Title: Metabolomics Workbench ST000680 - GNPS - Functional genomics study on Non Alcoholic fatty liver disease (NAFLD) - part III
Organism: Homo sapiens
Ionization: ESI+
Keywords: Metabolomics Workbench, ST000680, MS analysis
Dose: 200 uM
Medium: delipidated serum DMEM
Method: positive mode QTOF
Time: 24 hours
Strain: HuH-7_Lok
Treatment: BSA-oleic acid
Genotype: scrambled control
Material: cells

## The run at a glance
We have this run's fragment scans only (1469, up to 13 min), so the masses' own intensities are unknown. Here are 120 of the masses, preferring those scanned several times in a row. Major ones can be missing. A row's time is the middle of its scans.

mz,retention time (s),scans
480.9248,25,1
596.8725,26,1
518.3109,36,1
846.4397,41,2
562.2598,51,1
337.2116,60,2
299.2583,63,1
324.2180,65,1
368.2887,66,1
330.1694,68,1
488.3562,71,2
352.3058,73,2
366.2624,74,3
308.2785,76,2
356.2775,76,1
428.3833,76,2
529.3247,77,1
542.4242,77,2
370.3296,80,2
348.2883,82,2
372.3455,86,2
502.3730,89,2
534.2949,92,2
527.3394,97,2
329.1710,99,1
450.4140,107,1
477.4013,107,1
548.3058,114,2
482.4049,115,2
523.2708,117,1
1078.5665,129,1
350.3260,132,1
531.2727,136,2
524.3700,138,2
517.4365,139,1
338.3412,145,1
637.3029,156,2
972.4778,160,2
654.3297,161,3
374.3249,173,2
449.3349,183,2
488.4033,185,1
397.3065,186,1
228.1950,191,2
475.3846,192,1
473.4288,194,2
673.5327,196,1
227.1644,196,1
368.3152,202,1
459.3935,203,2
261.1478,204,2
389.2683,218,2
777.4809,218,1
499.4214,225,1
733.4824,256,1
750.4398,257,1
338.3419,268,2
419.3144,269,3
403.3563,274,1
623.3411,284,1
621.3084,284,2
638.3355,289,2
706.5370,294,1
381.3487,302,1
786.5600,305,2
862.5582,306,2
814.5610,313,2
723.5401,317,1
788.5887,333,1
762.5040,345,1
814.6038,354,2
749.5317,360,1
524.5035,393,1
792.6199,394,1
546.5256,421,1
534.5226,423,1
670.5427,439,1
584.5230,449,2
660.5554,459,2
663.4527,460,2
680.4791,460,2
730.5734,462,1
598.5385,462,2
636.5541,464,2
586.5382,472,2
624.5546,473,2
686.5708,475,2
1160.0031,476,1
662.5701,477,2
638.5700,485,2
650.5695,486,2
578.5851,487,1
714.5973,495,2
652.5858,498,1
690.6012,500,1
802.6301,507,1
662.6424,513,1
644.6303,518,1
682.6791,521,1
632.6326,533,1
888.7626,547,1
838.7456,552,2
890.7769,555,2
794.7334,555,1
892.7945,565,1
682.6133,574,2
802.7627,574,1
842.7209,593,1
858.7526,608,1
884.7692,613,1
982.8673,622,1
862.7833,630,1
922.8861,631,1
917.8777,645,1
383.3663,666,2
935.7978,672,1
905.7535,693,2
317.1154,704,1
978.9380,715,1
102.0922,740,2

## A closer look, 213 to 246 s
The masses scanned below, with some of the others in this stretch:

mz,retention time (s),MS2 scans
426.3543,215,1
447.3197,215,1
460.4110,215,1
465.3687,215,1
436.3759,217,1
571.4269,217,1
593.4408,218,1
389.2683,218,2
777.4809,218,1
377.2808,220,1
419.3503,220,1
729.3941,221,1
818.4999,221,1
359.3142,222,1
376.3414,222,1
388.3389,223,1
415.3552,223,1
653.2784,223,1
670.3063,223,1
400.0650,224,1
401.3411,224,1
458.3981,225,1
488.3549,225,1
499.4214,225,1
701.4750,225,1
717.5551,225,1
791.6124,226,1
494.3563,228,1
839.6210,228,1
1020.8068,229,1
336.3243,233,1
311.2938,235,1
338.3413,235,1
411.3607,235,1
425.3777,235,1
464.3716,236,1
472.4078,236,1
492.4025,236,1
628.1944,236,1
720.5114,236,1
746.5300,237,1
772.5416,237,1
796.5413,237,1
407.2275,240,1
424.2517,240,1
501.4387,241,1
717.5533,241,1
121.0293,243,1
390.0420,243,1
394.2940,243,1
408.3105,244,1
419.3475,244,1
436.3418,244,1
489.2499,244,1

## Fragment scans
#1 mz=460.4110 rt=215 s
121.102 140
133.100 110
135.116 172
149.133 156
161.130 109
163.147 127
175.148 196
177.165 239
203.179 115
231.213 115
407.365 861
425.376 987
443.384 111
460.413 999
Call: Likely formula C30H50O2 ([M+NH4]+, ion C30H54NO2+).
Annotated peaks:
133.100 = C10H13+
135.116 = C10H15+
149.133 = C11H17+
163.147 = C12H19+
175.148 = C13H19+
203.179 = C15H23+
407.365 = C30H47+
425.376 = C30H49O+
460.413 = precursor
Ranked candidates for C30H50O2 [M+NH4]+:
diepoxysqualene, CC(=CCCC=C(C)CCC=C(C)CCC1OC1(C)C)CCC=C(C)CCC1OC1(C)C: 0.15
CC(=CCCC=C(C)CCC1OC1(C)C)CCC=C(C)CCC=C(C)CCC1OC1(C)C: 0.04
Lup-20(29)-ene-2alpha,3beta-diol, C=C(C)C1CCC2(C)CCC3(C)C(CCC4C5(C)CC(O)C(O)C(C)(C)C5CCC43C)C12: 0.03
other: 0.78

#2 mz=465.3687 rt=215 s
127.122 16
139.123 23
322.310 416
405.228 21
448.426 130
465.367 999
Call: Elutes with scan 1, and the two masses fit one molecule, C30H50O2, as [M+NH4]+ there and [M+Na]+ here. So this ion is probably C30H50NaO2+.

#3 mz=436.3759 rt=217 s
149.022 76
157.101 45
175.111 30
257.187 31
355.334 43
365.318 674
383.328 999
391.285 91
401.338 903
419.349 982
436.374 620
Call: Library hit: cholestan-6-oxo-3,5-diol (LMST01010126); C27H46O3; [M+NH4]+; CC(C)CCCC(C)C1CCC2C3CC(=O)C4(O)CC(O)CCC4(C)C3CCC12C.
Annotated peaks:
157.101 = C12H13+
175.111 = C12H15O+
355.334 = C26H43+
365.318 = C27H41+
383.328 = C27H43O+
436.374 = precursor

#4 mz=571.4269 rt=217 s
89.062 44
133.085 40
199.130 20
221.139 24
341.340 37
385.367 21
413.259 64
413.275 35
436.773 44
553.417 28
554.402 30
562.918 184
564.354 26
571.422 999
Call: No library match. No confident formula. Neutral losses: NH3 to 554.402, H2O to 553.417.

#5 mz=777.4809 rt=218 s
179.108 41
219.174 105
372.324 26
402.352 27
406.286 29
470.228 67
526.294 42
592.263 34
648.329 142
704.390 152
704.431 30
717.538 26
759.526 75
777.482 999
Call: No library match. No confident formula.

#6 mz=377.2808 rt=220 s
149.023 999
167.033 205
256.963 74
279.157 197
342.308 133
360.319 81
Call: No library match. Candidate ion formulas, none certain: C20H42O4P+ 0.51. The first would be C20H41O4P as [M+H]+.

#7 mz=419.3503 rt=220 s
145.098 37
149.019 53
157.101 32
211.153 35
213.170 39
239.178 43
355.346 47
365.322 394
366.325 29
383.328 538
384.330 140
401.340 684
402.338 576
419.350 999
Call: Elutes with scan 3, and together they fit one molecule, C27H46O3, as [M+NH4]+ there and [M+H]+ here. So this ion is probably C27H47O3+.
Annotated peaks:
157.101 = C12H13+
365.322 = C27H41+
383.328 = C27H43O+
401.340 = C27H45O2+
419.350 = precursor
Ranked candidates for C27H46O3 [M+H]+:
cholestan-6-oxo-3,5-diol (LMST01010126), CC(C)CCCC(C)C1CCC2C3CC(=O)C4(O)CC(O)CCC4(C)C3CCC12C: 0.06
CC(C)CCCC(C)C1CCC2C3CC(O)C4(O)C(=O)CCCC4(C)C3CCC12C: 0.04
CC(C)CCCC(C)C1CCC2C3=C(O)CC4(O)CC(O)CCC4(C)C3CCC21C: 0.03
CC(C)CCCC(C)C1CCC2C3C(C)CC(=O)C(C)(CCC(=O)O)C3CCC12C: 0.03
other: 0.84

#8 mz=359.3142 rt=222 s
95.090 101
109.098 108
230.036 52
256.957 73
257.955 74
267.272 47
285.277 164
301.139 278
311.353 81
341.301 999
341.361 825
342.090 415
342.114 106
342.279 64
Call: Ion formula probably C21H43O4+.

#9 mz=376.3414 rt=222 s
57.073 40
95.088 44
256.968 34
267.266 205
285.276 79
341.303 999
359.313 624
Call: The ion is C21H46NO4+. This ion alone may not settle the call.
Annotated peaks:
341.303 = C21H41O3+

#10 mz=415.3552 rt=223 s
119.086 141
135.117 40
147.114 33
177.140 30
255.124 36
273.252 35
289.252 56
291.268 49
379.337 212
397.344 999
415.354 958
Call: Likely formula C28H46O2 ([M+H]+, ion C28H47O2+).
Annotated peaks:
119.086 = C9H11+
289.252 = C20H33O+
291.268 = C20H35O+
379.337 = C28H43+
397.344 = C28H45O+
415.354 = precursor
Ranked candidates for C28H46O2 [M+H]+:
C=C1C(=C(C)C=C2CCCC3(C)C2CCC3C(C)CCCC(C)C)CC(O)CC1O: 0.23
C=C1C(=CC=C2CCCC3(C)C2CCC3C(C)CCCC(C)C)CC(O)C(C)C1O: 0.08
CC(C)CCCC(C)C1CC(=O)C2(C)C3=CCC4CC(O)CCC4(C)C3CCC12C: 0.06
C=C1C(=CC=C2CCCC3(C)C2CCC3C(C)CCCC(C)(C)O)CC(O)CC1C: 0.05
C=C1CC(C)C(O)(O)CC1=CC=C1CCCC2(C)C1CCC2C(C)CCCC(C)C: 0.05
other: 0.53

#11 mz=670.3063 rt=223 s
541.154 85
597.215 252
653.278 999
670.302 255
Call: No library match. Candidate ion formulas, none certain: C32H48NO14+ 0.80. The first would be C32H44O14 as [M+NH4]+. Assuming C32H48NO14+: fragments: 653.278 C32H45O14+, 597.215 C28H37O14+, 541.154 C24H29O14+. Neutral losses: NH3 to 653.278.

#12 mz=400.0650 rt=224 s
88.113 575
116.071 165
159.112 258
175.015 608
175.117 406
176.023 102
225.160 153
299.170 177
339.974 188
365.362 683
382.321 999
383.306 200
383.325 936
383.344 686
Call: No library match. No confident formula. Low-mass fragments fit 116.071 C5H10NO2+, 88.113 C5H14N+.

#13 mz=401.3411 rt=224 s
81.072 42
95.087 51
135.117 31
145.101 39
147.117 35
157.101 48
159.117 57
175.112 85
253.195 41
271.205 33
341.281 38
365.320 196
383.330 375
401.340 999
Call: Likely formula C27H44O2 ([M+H]+, ion C27H45O2+). Class: Steroids and steroid derivatives.
Annotated peaks:
135.117 = C10H15+
145.101 = C11H13+
147.117 = C11H15+
157.101 = C12H13+
159.117 = C12H15+
175.112 = C12H15O+
271.205 = C19H27O+
365.320 = C27H41+
383.330 = C27H43O+
401.340 = precursor
Ranked candidates for C27H44O2 [M+H]+:
7-Oxocholesterol, CC(C)CCCC(C)C1CCC2C3C(=O)C=C4CC(O)CCC4(C)C3CCC12C: 0.25
7-Dehydrocholesterol 5,6-oxide, CC(C)CCCC(C)C1CCC2C3=CC4OC45CC(O)CCC5(C)C3CCC21C: 0.12
alfacalcidol, C=C1C(=CC=C2CCCC3(C)C2CCC3C(C)CCCC(C)C)CC(O)CC1O: 0.11
CC(C)CCCC(C)C1CCC2C3C(=O)C4OC45CCCCC5(C)C3CCC12C: 0.07
CC(C)CCCC(C)C1CCC2C3C(C=O)=C4CC(O)CCC4(C)C3CCC12C: 0.04
other: 0.41

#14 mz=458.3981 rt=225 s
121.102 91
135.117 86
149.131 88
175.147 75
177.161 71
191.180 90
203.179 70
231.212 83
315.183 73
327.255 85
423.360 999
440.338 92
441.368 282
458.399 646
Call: The ion is C30H52NO2+.
Annotated peaks:
121.102 = C9H13+
135.117 = C10H15+
191.180 = C14H23+
203.179 = C15H23+
231.212 = C17H27+
423.360 = C30H47O+
458.399 = precursor

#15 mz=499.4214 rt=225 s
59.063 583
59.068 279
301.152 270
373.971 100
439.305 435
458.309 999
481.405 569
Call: Ion formula probably C32H55N2O2+. This ion alone may not settle the call.

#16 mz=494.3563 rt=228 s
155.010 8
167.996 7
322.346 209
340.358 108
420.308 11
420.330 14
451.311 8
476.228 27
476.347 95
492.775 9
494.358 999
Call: Lipid LPE O-20:1 (C25H52NO6P, [M+H]+), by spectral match.
Annotated peaks:
155.010 = C3H8O5P+
322.346 = C22H44N+
340.358 = C22H46NO+
476.347 = C25H51NO5P+
494.358 = precursor

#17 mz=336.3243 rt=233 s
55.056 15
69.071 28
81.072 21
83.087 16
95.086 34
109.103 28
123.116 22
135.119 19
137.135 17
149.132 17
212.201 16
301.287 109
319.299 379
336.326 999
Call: Ion formula probably C22H42NO+. This scan alone may not settle the call.
Annotated peaks:
95.086 = C7H11+
123.116 = C9H15+
149.132 = C11H17+
212.201 = C13H26NO+
319.299 = C22H39O+
336.326 = precursor

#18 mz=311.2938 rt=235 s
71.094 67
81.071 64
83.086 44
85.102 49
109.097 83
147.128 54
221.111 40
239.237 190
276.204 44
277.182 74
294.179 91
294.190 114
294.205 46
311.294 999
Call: Likely formula C20H38O2 ([M+H]+, ion C20H39O2+).

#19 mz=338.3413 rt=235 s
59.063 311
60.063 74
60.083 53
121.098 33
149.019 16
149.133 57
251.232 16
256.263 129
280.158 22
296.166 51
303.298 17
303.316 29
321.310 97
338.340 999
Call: Ion formula probably C22H44NO+. The call may need more than this one scan.

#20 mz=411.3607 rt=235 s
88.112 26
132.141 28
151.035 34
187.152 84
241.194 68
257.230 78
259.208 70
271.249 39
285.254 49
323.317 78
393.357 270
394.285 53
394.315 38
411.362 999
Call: Ion formula probably C29H47O+.

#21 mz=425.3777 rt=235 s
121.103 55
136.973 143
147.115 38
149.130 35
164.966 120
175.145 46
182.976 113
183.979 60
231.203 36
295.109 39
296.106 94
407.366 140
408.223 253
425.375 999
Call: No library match. No confident formula. Neutral losses: H2O to 407.366.

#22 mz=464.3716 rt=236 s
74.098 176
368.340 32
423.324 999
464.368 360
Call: Ion formula probably C28H50NO4+. This scan alone may not settle the call. Some main peaks are unassigned, so the spectrum may be mixed.

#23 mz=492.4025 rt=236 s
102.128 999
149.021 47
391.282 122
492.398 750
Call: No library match. Candidate ion formulas, none certain: C30H54NO4+ 0.54. The first would be C30H53NO4 as [M+H]+. Assuming C30H54NO4+: fragments: 391.282 C24H39O4+, 102.128 C6H16N+.

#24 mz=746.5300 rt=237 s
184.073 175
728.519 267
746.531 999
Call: Tentatively the lipid PC 32:2;O (C40H76NO9P, [M+H]+). This scan alone may not settle the call.
Annotated peaks:
184.073 = C5H15NO4P+
728.519 = C40H75NO8P+
746.531 = precursor

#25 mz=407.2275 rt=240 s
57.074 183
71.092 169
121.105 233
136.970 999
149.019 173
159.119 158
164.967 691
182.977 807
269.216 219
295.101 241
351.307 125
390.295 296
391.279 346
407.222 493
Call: Ion formula probably C20H39O4S2+. This scan alone may not settle the call.

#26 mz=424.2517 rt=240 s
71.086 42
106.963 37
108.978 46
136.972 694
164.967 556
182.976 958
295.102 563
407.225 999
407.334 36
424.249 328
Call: Likely formula C20H38O4S2 ([M+NH4]+, ion C20H42NO4S2+).

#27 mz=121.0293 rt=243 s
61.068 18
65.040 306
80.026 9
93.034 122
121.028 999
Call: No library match. No confident formula. Neutral losses: CO to 93.034. Low-mass fragments fit 93.034 C6H5O+.

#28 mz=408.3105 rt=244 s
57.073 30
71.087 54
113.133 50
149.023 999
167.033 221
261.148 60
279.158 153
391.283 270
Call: Likely formula C24H38O4 ([M+NH4]+, ion C24H42NO4+). Class: Benzene and substituted derivatives.
Annotated peaks:
113.133 = C8H17+
149.023 = C8H5O3+
167.033 = C8H7O4+
279.158 = C16H23O4+
391.283 = C24H39O4+

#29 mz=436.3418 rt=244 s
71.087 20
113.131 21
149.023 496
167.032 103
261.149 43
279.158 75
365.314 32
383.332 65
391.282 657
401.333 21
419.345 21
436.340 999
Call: Likely formula C26H42O4 ([M+NH4]+, ion C26H46NO4+).
Annotated peaks:
149.023 = C8H5O3+
279.158 = C16H23O4+
391.282 = C24H39O4+
436.340 = precursor

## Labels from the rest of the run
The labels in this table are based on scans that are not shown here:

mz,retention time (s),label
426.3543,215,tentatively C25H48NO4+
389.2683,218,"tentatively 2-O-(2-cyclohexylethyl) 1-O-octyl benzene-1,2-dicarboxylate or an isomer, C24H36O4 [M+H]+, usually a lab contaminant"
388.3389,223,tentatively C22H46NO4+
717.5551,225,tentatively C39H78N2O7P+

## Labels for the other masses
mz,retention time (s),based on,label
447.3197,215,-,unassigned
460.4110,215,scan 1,probably C30H50O2 [M+NH4]+
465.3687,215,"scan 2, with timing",probably [M+Na]+ of the molecule that gives 460.4110 (C30H50O2)
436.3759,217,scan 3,"putatively cholestan-6-oxo-3,5-diol (LMST01010126), C27H46O3 [M+NH4]+"
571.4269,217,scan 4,unassigned
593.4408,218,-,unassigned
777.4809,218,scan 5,unassigned
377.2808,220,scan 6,unassigned
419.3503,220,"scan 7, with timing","probably [M+H]+ of the molecule that gives 436.3759 (putatively cholestan-6-oxo-3,5-diol (LMST01010126))"
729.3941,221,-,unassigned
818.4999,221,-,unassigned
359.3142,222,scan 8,tentatively C21H43O4+
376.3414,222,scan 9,probably C21H46NO4+
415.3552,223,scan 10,probably C28H46O2 [M+H]+
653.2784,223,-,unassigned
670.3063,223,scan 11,unassigned
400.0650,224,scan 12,unassigned
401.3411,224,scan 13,probably C27H44O2 [M+H]+
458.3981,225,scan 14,C30H52NO2+
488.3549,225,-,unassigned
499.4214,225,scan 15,tentatively C32H55N2O2+
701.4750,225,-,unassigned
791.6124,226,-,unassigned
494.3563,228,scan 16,"putatively LPE O-20:1, C25H52NO6P [M+H]+"
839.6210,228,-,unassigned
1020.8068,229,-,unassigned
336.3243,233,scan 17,tentatively C22H42NO+
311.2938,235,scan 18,probably C20H38O2 [M+H]+
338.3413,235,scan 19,tentatively C22H44NO+
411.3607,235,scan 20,tentatively C29H47O+
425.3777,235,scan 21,unassigned
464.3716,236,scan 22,tentatively C28H50NO4+ (the spectrum may be mixed)
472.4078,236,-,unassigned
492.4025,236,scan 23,unassigned
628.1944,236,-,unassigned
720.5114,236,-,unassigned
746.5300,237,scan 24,"tentatively PC 32:2;O, C40H76NO9P [M+H]+"
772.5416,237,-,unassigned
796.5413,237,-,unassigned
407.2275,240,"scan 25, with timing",probably [M+H]+ of the molecule that gives 424.2517 (C20H38O4S2)
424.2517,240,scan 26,probably C20H38O4S2 [M+NH4]+
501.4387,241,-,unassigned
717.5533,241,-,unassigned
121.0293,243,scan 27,unassigned
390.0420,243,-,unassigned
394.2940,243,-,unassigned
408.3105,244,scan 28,probably C24H38O4 [M+NH4]+
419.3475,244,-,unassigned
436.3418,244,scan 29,probably C26H42O4 [M+NH4]+
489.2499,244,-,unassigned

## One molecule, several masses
- At 215 s, 2 masses probably come from one molecule, C30H50O2: 460.4110 [M+NH4]+ and 465.3687 [M+Na]+.
- At 217 s, 2 masses probably come from one molecule, putatively cholestan-6-oxo-3,5-diol (LMST01010126) (C27H46O3): 436.3759 [M+NH4]+ and 419.3503 [M+H]+.
- At 240 s, 2 masses probably come from one molecule, C20H38O4S2: 424.2517 [M+NH4]+ and 407.2275 [M+H]+.